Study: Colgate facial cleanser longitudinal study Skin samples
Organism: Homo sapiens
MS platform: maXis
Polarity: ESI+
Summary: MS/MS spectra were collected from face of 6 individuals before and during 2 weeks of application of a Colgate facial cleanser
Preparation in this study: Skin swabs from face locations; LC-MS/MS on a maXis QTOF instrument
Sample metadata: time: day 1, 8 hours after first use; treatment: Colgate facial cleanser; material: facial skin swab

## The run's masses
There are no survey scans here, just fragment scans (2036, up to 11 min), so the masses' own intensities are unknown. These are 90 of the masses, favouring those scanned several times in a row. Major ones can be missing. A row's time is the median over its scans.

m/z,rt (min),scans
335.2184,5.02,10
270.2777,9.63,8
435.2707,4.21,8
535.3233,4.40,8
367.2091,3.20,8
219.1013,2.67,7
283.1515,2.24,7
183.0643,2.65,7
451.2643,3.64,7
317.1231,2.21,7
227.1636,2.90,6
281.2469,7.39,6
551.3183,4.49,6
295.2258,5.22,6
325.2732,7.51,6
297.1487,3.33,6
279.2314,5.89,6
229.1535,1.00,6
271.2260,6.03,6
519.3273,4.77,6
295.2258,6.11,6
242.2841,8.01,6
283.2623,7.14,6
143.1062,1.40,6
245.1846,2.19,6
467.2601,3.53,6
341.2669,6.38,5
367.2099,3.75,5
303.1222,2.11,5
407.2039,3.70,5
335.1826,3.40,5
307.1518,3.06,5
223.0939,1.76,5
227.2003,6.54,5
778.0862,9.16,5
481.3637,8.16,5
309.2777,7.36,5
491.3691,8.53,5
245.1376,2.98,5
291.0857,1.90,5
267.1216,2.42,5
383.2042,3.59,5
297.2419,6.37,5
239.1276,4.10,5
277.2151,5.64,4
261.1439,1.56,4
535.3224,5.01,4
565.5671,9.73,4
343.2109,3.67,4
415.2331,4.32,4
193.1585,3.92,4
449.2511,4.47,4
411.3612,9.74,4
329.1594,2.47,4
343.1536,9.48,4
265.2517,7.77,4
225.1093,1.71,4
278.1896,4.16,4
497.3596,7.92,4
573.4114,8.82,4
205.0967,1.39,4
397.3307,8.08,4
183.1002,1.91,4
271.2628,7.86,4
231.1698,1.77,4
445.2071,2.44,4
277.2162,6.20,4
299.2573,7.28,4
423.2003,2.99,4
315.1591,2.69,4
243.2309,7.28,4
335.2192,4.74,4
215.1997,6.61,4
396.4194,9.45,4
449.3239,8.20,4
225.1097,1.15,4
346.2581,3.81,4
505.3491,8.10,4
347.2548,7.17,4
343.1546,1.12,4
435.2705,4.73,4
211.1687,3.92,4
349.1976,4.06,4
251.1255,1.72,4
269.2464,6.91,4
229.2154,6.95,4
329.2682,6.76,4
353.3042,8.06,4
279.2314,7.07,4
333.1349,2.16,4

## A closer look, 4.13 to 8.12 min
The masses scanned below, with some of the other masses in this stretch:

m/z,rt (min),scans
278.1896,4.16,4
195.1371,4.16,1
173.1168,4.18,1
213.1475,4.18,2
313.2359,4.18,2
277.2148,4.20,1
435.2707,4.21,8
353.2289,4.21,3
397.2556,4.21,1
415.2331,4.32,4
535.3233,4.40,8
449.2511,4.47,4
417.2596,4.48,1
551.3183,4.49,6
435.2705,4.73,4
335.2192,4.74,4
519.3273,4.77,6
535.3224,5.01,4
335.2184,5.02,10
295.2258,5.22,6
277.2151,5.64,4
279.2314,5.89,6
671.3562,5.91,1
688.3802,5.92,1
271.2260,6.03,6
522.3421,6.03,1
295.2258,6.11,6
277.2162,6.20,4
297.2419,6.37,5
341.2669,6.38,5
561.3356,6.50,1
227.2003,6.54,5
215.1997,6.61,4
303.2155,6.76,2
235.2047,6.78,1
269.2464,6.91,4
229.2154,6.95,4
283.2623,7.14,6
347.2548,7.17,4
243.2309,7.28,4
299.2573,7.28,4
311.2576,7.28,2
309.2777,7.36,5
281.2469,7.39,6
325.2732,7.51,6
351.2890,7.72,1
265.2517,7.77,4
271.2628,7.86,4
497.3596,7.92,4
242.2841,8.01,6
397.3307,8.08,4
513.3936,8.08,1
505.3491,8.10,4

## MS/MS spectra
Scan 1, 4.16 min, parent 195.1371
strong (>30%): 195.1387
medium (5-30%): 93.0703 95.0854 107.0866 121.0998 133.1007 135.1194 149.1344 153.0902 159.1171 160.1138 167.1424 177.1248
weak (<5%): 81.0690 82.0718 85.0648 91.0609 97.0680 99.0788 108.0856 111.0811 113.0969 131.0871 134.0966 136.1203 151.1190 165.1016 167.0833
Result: Composition C12H19O2+; not identified further. A better scan would help confirm this.

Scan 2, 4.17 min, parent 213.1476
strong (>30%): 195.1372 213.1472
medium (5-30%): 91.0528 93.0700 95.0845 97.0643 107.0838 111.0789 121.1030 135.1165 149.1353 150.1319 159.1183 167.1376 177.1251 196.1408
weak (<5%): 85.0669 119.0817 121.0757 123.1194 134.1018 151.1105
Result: Likely formula C12H20O3 ([M+H]+, ion C12H21O3+). A better scan would help confirm this.

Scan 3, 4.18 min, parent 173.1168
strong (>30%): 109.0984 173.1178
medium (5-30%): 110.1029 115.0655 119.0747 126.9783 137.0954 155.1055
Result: Likely formula C9H16O3 ([M+H]+, ion C9H17O3+).

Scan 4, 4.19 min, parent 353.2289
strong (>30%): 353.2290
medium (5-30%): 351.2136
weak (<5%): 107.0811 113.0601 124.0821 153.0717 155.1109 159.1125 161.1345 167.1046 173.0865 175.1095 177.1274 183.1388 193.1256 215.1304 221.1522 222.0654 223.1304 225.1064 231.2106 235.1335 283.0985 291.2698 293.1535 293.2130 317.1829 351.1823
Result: Ion formula probably C20H33O5+. A better scan would help confirm this.

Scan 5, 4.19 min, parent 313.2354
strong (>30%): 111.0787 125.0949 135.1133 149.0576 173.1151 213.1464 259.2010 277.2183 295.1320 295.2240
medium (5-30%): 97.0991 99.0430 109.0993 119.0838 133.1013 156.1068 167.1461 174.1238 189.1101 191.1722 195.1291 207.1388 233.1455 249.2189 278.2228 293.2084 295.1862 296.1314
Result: Composition C18H33O4+; not identified further. A better scan would help confirm this. Some main peaks are unassigned, so the spectrum may be mixed.

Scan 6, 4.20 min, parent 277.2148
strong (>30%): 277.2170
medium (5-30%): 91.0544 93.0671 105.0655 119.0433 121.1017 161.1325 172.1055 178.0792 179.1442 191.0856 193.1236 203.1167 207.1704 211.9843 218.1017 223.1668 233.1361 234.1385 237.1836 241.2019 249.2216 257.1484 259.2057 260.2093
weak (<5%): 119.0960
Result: Ion formula probably C18H29O2+.

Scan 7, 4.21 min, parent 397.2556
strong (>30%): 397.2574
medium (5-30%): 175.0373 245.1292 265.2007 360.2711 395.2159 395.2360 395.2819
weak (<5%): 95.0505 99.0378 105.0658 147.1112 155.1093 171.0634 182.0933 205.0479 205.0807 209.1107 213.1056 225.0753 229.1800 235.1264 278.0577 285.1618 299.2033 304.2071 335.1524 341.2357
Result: Ion formula probably C20H38NaO6+. Another ion of the same compound would help confirm this.

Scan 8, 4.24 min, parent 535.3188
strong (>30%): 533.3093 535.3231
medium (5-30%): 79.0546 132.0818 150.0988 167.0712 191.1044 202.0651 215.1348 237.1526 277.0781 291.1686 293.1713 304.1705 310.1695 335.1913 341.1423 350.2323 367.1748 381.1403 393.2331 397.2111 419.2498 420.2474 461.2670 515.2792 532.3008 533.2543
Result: Low-mass fragments fit 132.0818 C9H10N+, 79.0546 C6H7+.

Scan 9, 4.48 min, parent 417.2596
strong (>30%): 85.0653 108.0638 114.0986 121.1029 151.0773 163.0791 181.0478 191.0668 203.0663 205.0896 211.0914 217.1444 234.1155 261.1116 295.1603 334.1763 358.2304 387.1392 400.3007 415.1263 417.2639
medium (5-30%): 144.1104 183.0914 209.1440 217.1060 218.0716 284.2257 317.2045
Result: Ion formula probably C23H38NaO5+. Another ion of the same compound would help confirm this. Some main peaks are unassigned, so the spectrum may be mixed.

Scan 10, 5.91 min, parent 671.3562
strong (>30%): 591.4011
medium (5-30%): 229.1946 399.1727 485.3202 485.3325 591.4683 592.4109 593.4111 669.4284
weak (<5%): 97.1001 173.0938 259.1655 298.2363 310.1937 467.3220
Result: Candidate ion formulas, none certain: C33H57N2O8P2+, score 0.18. Neutral losses: SO3 to 591.4011.

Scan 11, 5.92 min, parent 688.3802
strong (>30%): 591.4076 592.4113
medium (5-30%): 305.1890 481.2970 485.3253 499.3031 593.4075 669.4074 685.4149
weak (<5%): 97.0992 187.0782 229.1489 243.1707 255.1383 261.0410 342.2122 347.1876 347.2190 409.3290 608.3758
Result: Ion formula probably C34H59NO11P+.

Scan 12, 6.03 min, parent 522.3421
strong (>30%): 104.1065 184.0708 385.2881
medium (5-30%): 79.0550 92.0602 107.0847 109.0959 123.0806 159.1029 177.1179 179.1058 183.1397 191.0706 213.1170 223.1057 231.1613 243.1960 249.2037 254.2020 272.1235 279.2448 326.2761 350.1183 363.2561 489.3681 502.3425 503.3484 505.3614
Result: Low-mass fragments fit 104.1065 C5H14NO+, 79.0550 C6H7+.

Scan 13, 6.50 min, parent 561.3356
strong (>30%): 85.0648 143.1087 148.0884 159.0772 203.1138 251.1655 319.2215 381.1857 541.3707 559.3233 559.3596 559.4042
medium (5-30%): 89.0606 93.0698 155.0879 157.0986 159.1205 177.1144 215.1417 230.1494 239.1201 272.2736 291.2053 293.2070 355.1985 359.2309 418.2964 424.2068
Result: Low-mass fragments fit 93.0698 C7H9+, 89.0606 C4H9O2+.

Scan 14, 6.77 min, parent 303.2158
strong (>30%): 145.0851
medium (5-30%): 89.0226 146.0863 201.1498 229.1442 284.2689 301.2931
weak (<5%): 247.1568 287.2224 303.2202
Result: Likely formula C16H30O5 ([M+H]+, ion C16H31O5+). Likely class: Fatty Acyls.
Candidates for C16H30O5 [M+H]+, with the chance of each:
  dibutyl 2-butoxybutanedioate, CCCCOC(=O)CC(OCCCC)C(=O)OCCCC (50%)
  bis(2-methylpropyl) 2-(2-methylpropoxy)butanedioate, CC(C)COC(=O)CC(OCC(C)C)C(=O)OCC(C)C (15%)
  other (35%)

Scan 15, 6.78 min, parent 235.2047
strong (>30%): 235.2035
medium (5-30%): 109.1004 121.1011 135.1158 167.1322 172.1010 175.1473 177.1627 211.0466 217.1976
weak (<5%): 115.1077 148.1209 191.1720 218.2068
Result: Composition C16H27O+; not identified further.
Candidates for C16H26O [M+H]+, with the chance of each:
  CC(=O)C=CC1=C(C)CCCC1(C)CC(C)C (14%)
  4-(2,2,4,6,6-pentamethylcyclohex-3-en-1-yl)pent-3-en-2-one, CC(=O)C=C(C)C1C(C)(C)C=C(C)CC1(C)C (8%)
  CC(=O)C=CC1C(CC(C)C)=CCCC1(C)C (5%)
  other (73%)

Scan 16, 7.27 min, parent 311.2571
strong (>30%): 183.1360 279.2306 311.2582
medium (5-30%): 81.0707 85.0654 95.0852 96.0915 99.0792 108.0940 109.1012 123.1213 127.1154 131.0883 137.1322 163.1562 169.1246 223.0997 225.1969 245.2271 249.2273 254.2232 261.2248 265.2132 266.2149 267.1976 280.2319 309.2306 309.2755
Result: Composition C19H35O3+; not identified further.

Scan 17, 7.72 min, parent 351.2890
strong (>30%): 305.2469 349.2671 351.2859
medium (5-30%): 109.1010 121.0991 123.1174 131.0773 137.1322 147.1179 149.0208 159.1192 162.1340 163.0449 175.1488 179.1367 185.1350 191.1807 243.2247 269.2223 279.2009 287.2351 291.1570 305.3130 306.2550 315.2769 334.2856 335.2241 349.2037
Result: Ion formula probably C22H39O3+.

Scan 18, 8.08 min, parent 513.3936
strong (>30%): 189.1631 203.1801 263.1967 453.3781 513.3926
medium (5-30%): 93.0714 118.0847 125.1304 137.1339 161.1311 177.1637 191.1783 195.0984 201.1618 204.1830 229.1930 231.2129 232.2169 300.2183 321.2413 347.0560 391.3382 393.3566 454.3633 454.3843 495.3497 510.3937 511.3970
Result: Composition C33H53O4+; not identified further. Likely class: Prenol lipids.

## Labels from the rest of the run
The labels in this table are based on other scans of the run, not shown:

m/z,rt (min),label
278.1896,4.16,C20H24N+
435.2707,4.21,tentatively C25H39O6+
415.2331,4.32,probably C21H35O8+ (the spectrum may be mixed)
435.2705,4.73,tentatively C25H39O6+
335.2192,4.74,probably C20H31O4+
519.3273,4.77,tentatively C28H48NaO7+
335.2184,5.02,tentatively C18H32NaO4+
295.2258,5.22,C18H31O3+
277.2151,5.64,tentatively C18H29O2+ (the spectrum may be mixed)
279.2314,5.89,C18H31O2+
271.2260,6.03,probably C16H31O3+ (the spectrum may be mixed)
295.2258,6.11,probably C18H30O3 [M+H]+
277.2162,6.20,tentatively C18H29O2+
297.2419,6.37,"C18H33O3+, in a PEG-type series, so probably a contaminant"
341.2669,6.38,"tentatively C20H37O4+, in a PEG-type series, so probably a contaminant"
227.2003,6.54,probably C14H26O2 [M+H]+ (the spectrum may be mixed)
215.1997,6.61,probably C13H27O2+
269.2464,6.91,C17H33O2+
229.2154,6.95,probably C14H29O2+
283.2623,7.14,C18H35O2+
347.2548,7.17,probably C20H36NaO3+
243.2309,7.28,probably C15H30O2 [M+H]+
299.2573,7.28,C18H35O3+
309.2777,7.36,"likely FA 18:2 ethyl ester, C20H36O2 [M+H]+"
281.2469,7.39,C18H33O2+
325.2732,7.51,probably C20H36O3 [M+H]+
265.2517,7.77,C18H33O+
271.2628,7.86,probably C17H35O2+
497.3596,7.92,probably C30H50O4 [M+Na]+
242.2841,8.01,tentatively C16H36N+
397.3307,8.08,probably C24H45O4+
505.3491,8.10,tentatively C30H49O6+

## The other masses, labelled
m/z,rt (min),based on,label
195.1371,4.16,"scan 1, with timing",probably [M+H-H2O]+ of the molecule that gives 213.1475 (C12H20O3)
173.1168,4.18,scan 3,probably C9H16O3 [M+H]+
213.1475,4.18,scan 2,probably C12H20O3 [M+H]+
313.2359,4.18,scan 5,probably C18H33O4+ (the spectrum may be mixed)
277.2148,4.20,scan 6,tentatively C18H29O2+
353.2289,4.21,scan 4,tentatively C20H33O5+
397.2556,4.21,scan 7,tentatively C20H38NaO6+
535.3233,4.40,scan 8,no label
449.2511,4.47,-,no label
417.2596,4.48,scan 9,tentatively C23H38NaO5+ (the spectrum may be mixed)
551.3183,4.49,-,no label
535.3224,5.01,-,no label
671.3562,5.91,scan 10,no label
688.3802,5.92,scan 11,tentatively C34H59NO11P+
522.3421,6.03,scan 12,no label
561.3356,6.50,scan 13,no label
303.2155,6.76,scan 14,probably C16H30O5 [M+H]+
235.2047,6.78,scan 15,C16H27O+
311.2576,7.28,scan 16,C19H35O3+
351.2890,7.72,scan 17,tentatively C22H39O3+
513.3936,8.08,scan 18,C33H53O4+

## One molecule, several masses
- At 4.18 min, 2 masses probably come from one molecule, C12H20O3: 213.1475 [M+H]+ and 195.1371 [M+H-H2O]+.